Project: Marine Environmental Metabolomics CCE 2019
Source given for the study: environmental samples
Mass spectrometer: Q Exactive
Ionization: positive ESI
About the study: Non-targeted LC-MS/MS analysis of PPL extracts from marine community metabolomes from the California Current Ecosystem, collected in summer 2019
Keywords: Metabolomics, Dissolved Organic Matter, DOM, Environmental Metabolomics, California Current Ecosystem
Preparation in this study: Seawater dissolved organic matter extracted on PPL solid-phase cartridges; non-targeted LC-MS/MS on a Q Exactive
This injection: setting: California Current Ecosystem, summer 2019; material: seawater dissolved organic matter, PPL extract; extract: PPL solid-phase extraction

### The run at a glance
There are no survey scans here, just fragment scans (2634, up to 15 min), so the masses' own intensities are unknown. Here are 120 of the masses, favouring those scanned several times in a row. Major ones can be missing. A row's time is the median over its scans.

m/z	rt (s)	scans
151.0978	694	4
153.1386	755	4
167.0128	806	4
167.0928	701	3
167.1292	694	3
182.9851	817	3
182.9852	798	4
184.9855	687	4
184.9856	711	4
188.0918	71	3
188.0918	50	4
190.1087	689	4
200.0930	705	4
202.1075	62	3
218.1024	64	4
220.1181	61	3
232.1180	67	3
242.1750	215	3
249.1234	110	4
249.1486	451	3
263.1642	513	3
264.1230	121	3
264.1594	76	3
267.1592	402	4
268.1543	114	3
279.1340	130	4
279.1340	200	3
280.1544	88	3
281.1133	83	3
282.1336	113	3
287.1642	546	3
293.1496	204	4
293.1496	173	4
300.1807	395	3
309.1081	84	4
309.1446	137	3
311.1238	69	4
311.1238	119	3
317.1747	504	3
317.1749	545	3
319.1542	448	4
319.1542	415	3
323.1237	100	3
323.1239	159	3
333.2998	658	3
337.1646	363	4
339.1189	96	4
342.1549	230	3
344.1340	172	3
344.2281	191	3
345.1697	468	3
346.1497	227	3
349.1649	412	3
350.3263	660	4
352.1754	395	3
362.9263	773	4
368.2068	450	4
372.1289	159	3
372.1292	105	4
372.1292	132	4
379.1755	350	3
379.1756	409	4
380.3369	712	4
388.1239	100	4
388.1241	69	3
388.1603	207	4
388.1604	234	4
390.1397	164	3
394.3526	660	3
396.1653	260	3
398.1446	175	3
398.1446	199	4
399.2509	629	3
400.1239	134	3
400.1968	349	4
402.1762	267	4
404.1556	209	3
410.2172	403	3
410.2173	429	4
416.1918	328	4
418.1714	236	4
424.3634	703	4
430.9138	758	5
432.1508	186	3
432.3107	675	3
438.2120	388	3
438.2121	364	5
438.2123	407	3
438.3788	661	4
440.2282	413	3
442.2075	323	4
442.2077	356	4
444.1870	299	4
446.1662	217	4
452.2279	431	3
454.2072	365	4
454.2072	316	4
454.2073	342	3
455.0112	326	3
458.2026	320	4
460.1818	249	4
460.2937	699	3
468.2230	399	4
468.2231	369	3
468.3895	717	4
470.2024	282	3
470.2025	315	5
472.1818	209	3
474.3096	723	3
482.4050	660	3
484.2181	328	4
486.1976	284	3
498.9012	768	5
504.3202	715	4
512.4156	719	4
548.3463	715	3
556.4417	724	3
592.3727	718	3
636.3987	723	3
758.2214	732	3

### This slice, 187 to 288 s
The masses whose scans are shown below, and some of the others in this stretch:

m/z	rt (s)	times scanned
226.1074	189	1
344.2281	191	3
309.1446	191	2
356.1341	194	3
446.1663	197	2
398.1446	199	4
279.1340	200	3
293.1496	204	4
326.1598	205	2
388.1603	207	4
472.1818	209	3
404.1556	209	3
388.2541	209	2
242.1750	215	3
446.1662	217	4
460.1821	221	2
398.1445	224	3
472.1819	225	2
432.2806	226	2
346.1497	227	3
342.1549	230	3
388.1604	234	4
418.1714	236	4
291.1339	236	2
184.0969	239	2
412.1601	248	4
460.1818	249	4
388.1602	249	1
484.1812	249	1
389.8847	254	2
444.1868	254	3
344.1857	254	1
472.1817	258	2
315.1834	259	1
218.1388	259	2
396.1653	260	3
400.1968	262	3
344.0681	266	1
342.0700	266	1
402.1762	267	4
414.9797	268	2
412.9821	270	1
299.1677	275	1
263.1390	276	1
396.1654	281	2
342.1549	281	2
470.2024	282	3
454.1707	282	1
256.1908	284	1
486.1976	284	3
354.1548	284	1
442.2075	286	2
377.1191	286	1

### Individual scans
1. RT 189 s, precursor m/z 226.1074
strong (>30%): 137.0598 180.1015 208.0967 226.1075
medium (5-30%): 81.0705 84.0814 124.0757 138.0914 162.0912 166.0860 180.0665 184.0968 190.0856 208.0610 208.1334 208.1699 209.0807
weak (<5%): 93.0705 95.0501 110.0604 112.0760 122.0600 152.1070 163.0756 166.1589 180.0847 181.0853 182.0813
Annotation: C11H16NO4+; most likely C11H15NO4 as [M+H]+. No structure assigned. Estimated probability 0.88.
Fragment ions: 81.0705 C6H9+; 84.0814 C5H10N+; 93.0705 C7H9+; 95.0501 C6H7O+; 110.0604 C6H8NO+; 112.0760 C6H10NO+; 122.0600 C7H8NO+; 124.0757 C7H10NO+; 137.0598 C8H9O2+ loss of C3H7NO2; 138.0914 C8H12NO+ loss of C3H4O3; 152.1070 C9H14NO+ loss of C2H2O3; 162.0912 C10H12NO+ loss of CH2O2 + H2O; 163.0756 C10H11O2+ loss of CH5NO2; 166.0860 C9H12NO2+ loss of C2H4O2; 180.0665 C9H10NO3+ loss of C2H6O; 182.0813 C9H12NO3+ loss of C2H4O; 184.0968 C9H14NO3+ loss of C2H2O; 208.0967 C11H14NO3+ loss of H2O; 209.0807 C11H13O4+ loss of NH3; 226.1075 precursor

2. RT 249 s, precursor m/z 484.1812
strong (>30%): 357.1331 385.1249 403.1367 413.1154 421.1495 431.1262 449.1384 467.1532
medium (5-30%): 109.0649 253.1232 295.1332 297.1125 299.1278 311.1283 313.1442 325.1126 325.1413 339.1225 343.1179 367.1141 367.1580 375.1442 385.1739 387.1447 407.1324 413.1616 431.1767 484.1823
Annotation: Ion formula C22H30NO11+; adduct and structure open.

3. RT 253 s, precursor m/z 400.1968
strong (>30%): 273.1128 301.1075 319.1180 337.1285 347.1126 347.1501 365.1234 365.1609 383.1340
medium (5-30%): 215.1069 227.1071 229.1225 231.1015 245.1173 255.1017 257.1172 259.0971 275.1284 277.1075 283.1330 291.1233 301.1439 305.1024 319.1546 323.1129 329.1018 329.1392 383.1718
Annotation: C19H30NO8+; most likely C19H26O8 as [M+NH4]+. No structure assigned. Estimated probability 0.95.
Fragment ions: 215.1069 C14H15O2+; 255.1017 C16H15O3+; 257.1172 C16H17O3+; 273.1128 C16H17O4+; 275.1284 C16H19O4+; 283.1330 C18H19O3+; 291.1233 C16H19O5+; 301.1075 C17H17O5+; 301.1439 C18H21O4+; 305.1024 C16H17O6+; 319.1180 C17H19O6+; 319.1546 C18H23O5+; 323.1129 C16H19O7+; 329.1392 C19H21O5+; 337.1285 C17H21O7+; 347.1501 C19H23O6+ loss of 2 H2O + NH3; 365.1609 C19H25O7+ loss of H2O + NH3; 383.1718 C19H27O8+ loss of NH3

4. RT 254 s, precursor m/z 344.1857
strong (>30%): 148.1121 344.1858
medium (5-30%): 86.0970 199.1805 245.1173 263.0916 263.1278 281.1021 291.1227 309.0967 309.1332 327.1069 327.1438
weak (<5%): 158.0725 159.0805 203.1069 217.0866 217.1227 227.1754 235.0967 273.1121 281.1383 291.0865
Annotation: Ion formula probably C20H26NO4+. Estimated probability 0.85.
Fragment ions: 86.0970 C5H12N+; 148.1121 C10H14N+; 159.0805 C11H11O+; 203.1069 C13H15O2+; 217.0866 C13H13O3+; 217.1227 C14H17O2+; 235.0967 C13H15O4+; 245.1173 C15H17O3+ loss of C5H9NO; 263.1278 C15H19O4+ loss of C5H7N; 344.1858 precursor

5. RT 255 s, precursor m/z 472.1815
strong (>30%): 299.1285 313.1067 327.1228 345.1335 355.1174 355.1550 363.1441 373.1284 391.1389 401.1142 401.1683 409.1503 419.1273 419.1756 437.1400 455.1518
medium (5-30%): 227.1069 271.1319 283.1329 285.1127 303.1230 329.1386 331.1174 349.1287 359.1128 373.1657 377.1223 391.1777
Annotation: Ion formula C21H30NO11+; adduct and structure open. Estimated probability 0.98.
Fragment ions: 227.1069 C15H15O2+; 283.1329 C18H19O3+; 299.1285 C18H19O4+; 303.1230 C17H19O5+; 327.1228 C19H19O5+; 329.1386 C19H21O5+; 345.1335 C19H21O6+; 349.1287 C18H21O7+; 359.1128 C19H19O7+; 363.1441 C19H23O7+; 373.1284 C20H21O7+; 391.1389 C20H23O8+; 401.1683 C18H27NO9+•; 409.1503 C20H25O9+ loss of CH5NO2

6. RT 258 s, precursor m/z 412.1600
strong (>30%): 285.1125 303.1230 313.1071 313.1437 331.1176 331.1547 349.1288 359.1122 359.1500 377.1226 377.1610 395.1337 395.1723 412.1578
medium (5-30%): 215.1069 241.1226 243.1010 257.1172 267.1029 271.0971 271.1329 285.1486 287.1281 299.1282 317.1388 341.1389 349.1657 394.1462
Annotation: C19H26NO9+; most likely C19H22O9 as [M+NH4]+. No structure assigned. Estimated probability 0.92.
Fragment ions: 215.1069 C14H15O2+; 241.1226 C16H17O2+; 257.1172 C16H17O3+; 267.1029 C17H15O3+; 271.0971 C16H15O4+; 271.1329 C17H19O3+; 285.1125 C17H17O4+; 285.1486 C18H21O3+; 287.1281 C17H19O4+; 299.1282 C18H19O4+; 303.1230 C17H19O5+; 313.1071 C18H17O5+; 317.1388 C18H21O5+ loss of CH5NO4; 331.1176 C18H19O6+; 349.1288 C18H21O7+ loss of CH5NO2; 395.1337 C19H23O9+ loss of NH3; 412.1578 precursor

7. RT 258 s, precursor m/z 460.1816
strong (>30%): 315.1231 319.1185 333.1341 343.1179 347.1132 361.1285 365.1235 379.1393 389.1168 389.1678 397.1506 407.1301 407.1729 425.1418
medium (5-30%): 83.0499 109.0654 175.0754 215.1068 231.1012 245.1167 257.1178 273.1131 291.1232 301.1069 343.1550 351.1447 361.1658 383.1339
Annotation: C20H30NO11+; most likely C20H26O11 as [M+NH4]+. No structure assigned. Estimated probability 0.93.
Fragment ions: 83.0499 C5H7O+; 109.0654 C7H9O+; 175.0754 C11H11O2+; 215.1068 C14H15O2+; 291.1232 C16H19O5+; 315.1231 C18H19O5+; 319.1185 C17H19O6+; 333.1341 C18H21O6+; 343.1179 C19H19O6+; 347.1132 C18H19O7+; 351.1447 C18H23O7+; 361.1285 C19H21O7+; 365.1235 C18H21O8+; 379.1393 C19H23O8+; 383.1339 C18H23O9+ loss of C2H7NO2; 397.1506 C19H25O9+ loss of CH5NO2

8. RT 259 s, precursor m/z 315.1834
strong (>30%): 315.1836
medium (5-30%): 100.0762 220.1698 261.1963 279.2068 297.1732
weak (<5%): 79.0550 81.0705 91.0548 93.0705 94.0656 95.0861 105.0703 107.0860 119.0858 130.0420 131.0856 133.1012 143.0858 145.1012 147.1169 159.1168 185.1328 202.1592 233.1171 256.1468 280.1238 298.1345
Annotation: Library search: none. Candidate ion formulas, none certain: C16H28ClN2O2+ 0.17. Mass differences fit H2O to 297.1732, HCl to 279.2068. Fragments with one fitting formula: 159.1168 C12H15+, 147.1169 C11H15+, 143.0858 C11H11+, 131.0856 C10H11+, 119.0858 C9H11+, 107.0860 C8H11+, 105.0703 C8H9+, 100.0762 C5H10NO+, 95.0861 C7H11+, 94.0656 C6H8N+, 93.0705 C7H9+, 91.0548 C7H7+, 81.0705 C6H9+, 79.0550 C6H7+.

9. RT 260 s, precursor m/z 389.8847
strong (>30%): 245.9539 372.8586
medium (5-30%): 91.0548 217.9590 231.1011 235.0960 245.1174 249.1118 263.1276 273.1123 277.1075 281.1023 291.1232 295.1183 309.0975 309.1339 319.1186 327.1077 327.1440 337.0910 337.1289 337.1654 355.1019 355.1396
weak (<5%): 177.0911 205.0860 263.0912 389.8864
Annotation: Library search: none. Formula: undetermined. Mass differences fit NH3 to 372.8586. Fragments with one fitting formula: 91.0548 C7H7+.

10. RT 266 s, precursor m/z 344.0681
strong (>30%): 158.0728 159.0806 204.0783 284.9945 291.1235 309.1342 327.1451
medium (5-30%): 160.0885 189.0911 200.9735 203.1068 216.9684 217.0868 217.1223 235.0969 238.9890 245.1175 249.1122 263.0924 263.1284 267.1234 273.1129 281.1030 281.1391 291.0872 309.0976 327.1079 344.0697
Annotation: Probably not a sample metabolite as such: calcium adduct ion, CaC9H22NO8S+. Estimated probability 0.66.

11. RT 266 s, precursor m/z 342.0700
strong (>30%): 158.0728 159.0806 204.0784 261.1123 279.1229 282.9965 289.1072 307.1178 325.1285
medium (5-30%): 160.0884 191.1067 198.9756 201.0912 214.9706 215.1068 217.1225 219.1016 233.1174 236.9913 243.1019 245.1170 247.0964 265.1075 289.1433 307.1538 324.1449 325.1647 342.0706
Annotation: Probably not a sample metabolite as such: calcium adduct ion, CaC9H20NO10+. Estimated probability 0.63.

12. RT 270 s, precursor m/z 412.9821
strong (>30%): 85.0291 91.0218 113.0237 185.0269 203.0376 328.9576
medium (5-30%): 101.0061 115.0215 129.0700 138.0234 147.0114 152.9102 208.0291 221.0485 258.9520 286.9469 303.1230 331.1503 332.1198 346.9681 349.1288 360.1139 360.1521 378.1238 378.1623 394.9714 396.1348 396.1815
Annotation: Reads as metal adduct ion. Estimated probability 0.55.

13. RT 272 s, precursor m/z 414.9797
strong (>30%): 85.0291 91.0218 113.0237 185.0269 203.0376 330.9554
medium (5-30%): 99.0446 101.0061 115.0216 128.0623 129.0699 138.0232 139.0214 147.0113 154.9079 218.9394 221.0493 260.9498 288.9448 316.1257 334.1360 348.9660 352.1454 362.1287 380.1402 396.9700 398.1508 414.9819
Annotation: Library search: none. Formula: undetermined. Mass differences fit H2O to 396.9700. Fragments with one fitting formula: 129.0699 C10H9+, 113.0237 C5H5O3+, 99.0446 C5H7O2+, 85.0291 C4H5O2+.

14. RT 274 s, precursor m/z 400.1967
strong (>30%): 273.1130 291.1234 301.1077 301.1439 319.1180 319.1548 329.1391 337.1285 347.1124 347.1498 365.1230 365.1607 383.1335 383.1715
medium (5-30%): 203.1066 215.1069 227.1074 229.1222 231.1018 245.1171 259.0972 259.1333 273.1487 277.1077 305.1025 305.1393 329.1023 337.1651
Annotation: C19H30NO8+; most likely C19H26O8 as [M+NH4]+. No structure assigned. Estimated probability 0.94.
Fragment ions: 203.1066 C13H15O2+; 215.1069 C14H15O2+; 259.1333 C16H19O3+; 273.1130 C16H17O4+; 273.1487 C17H21O3+; 291.1234 C16H19O5+; 301.1077 C17H17O5+; 301.1439 C18H21O4+; 305.1025 C16H17O6+; 305.1393 C17H21O5+; 319.1180 C17H19O6+; 319.1548 C18H23O5+; 329.1391 C19H21O5+; 337.1285 C17H21O7+; 337.1651 C18H25O6+ loss of CH5NO2; 347.1498 C19H23O6+ loss of 2 H2O + NH3; 365.1607 C19H25O7+ loss of H2O + NH3; 383.1715 C19H27O8+ loss of NH3

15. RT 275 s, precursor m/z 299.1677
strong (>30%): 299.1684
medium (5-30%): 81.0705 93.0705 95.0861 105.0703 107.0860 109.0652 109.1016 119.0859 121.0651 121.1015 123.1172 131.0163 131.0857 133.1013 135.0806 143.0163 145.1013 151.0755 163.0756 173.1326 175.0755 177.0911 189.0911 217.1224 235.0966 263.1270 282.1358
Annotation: Ion formula probably C16H27O3S+. A better scan would help confirm this. Estimated probability 0.73.
Fragment ions: 81.0705 C6H9+; 93.0705 C7H9+; 95.0861 C7H11+; 105.0703 C8H9+; 107.0860 C8H11+; 109.0652 C7H9O+; 109.1016 C8H13+; 119.0859 C9H11+; 121.0651 C8H9O+; 121.1015 C9H13+; 123.1172 C9H15+; 131.0163 C5H7O2S+; 131.0857 C10H11+; 135.0806 C9H11O+; 143.0163 C6H7O2S+; 151.0755 C9H11O2+; 163.0756 C10H11O2+; 173.1326 C13H17+; 177.0911 C11H13O2+; 217.1224 C14H17O2+; 299.1684 precursor

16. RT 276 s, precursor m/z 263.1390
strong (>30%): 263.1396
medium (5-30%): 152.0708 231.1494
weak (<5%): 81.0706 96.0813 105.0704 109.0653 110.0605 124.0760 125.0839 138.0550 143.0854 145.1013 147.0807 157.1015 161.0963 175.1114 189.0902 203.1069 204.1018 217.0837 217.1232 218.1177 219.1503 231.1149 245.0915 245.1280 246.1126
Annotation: Ion formula probably C14H19N2O3+. A better scan would help confirm this. Estimated probability 0.82.
Chance of each structure for C14H18N2O3 [M+H]+: Reposal, CCC1(C2=CC3CCC(C2)C3)C(=O)NC(=O)NC1=O, p=0.12; not listed, p=0.88
Fragment ions: 81.0706 C6H9+; 96.0813 C6H10N+; 105.0704 C8H9+; 109.0653 C7H9O+; 110.0605 C6H8NO+; 124.0760 C7H10NO+; 138.0550 C7H8NO2+; 143.0854 C11H11+; 147.0807 C10H11O+; 152.0708 C8H10NO2+; 157.1015 C12H13+; 161.0963 C11H13O+; 203.1069 C13H15O2+ loss of CH4N2O; 204.1018 C12H14NO2+ loss of C2H5NO; 218.1177 C13H16NO2+ loss of CH3NO; 219.1503 C13H19N2O+ loss of CO2; 246.1126 C14H16NO3+ loss of NH3; 263.1396 precursor

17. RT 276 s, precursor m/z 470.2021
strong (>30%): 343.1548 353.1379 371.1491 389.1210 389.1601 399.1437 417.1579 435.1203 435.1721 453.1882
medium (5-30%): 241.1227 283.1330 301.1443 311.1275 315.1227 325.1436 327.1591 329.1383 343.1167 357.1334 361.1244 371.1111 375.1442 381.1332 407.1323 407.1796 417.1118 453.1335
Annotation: Ion formula C22H32NO10+; adduct and structure open.

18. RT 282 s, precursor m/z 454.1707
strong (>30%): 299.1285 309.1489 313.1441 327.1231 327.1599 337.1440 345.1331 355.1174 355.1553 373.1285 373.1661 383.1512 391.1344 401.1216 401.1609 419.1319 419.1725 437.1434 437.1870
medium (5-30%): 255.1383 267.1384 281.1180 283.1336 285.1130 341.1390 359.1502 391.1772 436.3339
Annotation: C21H28NO10+; most likely C21H24O10 as [M+NH4]+. No structure assigned.

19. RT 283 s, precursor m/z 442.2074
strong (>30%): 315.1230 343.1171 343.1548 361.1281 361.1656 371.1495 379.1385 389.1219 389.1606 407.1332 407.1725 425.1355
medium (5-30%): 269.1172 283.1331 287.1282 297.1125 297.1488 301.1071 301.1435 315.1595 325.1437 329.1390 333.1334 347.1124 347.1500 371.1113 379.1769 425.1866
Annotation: C21H32NO9+; most likely C21H28O9 as [M+NH4]+. No structure assigned. Estimated probability 0.92.
Fragment ions: 283.1331 C18H19O3+; 297.1125 C18H17O4+; 297.1488 C19H21O3+; 301.1435 C18H21O4+; 315.1230 C18H19O5+; 315.1595 C19H23O4+; 325.1437 C20H21O4+; 329.1390 C19H21O5+; 333.1334 C18H21O6+; 343.1548 C20H23O5+; 347.1500 C19H23O6+; 361.1656 C20H25O6+; 371.1495 C21H23O6+; 379.1769 C20H27O7+ loss of CH5NO2; 389.1606 C21H25O7+ loss of 2 H2O + NH3; 407.1725 C21H27O8+ loss of H2O + NH3

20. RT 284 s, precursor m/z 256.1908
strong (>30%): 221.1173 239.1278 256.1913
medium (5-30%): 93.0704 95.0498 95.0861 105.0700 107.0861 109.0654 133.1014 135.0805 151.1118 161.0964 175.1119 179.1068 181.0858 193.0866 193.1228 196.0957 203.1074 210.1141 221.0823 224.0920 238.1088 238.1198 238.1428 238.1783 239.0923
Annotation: Ion formula C14H26NO3+; adduct and structure open. A better scan would help confirm this.

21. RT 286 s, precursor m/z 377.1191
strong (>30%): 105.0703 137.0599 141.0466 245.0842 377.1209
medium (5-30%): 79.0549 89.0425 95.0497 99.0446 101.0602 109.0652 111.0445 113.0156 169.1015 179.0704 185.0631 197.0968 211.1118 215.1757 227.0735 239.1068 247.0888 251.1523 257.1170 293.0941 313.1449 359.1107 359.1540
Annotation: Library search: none. Formula: undetermined. Mass differences fit H2O to 359.1107. Fragments with one fitting formula: 169.1015 C13H13+, 111.0445 C6H7O2+, 109.0652 C7H9O+, 105.0703 C8H9+, 101.0602 C5H9O2+, 99.0446 C5H7O2+, 95.0497 C6H7O+, 79.0549 C6H7+.

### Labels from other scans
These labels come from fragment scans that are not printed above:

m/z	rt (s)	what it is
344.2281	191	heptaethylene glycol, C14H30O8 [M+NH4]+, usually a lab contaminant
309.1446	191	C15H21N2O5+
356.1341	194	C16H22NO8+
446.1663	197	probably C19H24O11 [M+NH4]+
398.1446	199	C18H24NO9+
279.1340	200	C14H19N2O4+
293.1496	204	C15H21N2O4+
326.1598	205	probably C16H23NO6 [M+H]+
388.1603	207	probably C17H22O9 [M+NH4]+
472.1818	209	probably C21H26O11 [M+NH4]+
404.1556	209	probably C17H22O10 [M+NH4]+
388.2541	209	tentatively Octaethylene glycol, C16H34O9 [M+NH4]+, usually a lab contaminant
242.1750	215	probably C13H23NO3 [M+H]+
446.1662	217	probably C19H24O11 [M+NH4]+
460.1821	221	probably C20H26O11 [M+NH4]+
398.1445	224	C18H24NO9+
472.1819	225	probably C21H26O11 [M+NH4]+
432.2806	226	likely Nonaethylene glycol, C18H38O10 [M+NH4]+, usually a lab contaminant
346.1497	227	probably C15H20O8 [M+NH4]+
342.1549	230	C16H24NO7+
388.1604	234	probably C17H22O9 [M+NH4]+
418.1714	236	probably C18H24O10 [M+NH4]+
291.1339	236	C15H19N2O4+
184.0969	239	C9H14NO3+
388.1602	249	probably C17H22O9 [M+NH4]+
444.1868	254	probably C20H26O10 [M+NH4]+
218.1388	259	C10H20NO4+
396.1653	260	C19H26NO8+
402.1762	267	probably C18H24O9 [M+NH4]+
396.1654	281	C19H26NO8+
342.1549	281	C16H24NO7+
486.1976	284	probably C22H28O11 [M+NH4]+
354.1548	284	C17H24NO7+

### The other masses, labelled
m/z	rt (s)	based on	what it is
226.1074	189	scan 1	probably C11H15NO4 [M+H]+
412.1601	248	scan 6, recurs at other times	probably C19H22O9 [M+NH4]+ (perhaps background, or a peak's tail)
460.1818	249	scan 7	probably C20H26O11 [M+NH4]+
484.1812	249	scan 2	probably C22H30NO11+
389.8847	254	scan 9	unknown
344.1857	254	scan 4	tentatively C20H26NO4+
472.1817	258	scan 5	C21H30NO11+
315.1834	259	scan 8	unknown
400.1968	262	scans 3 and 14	probably C19H26O8 [M+NH4]+
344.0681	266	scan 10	probably a calcium adduct ion
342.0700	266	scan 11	probably a calcium adduct ion
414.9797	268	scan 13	unknown
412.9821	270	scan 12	probably a metal adduct ion
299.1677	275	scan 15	tentatively C16H27O3S+
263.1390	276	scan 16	tentatively C14H19N2O3+
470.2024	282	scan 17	probably C22H32NO10+
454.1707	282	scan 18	probably C21H24O10 [M+NH4]+
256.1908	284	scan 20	probably C14H26NO3+
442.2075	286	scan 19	probably C21H28O9 [M+NH4]+
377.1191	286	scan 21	unknown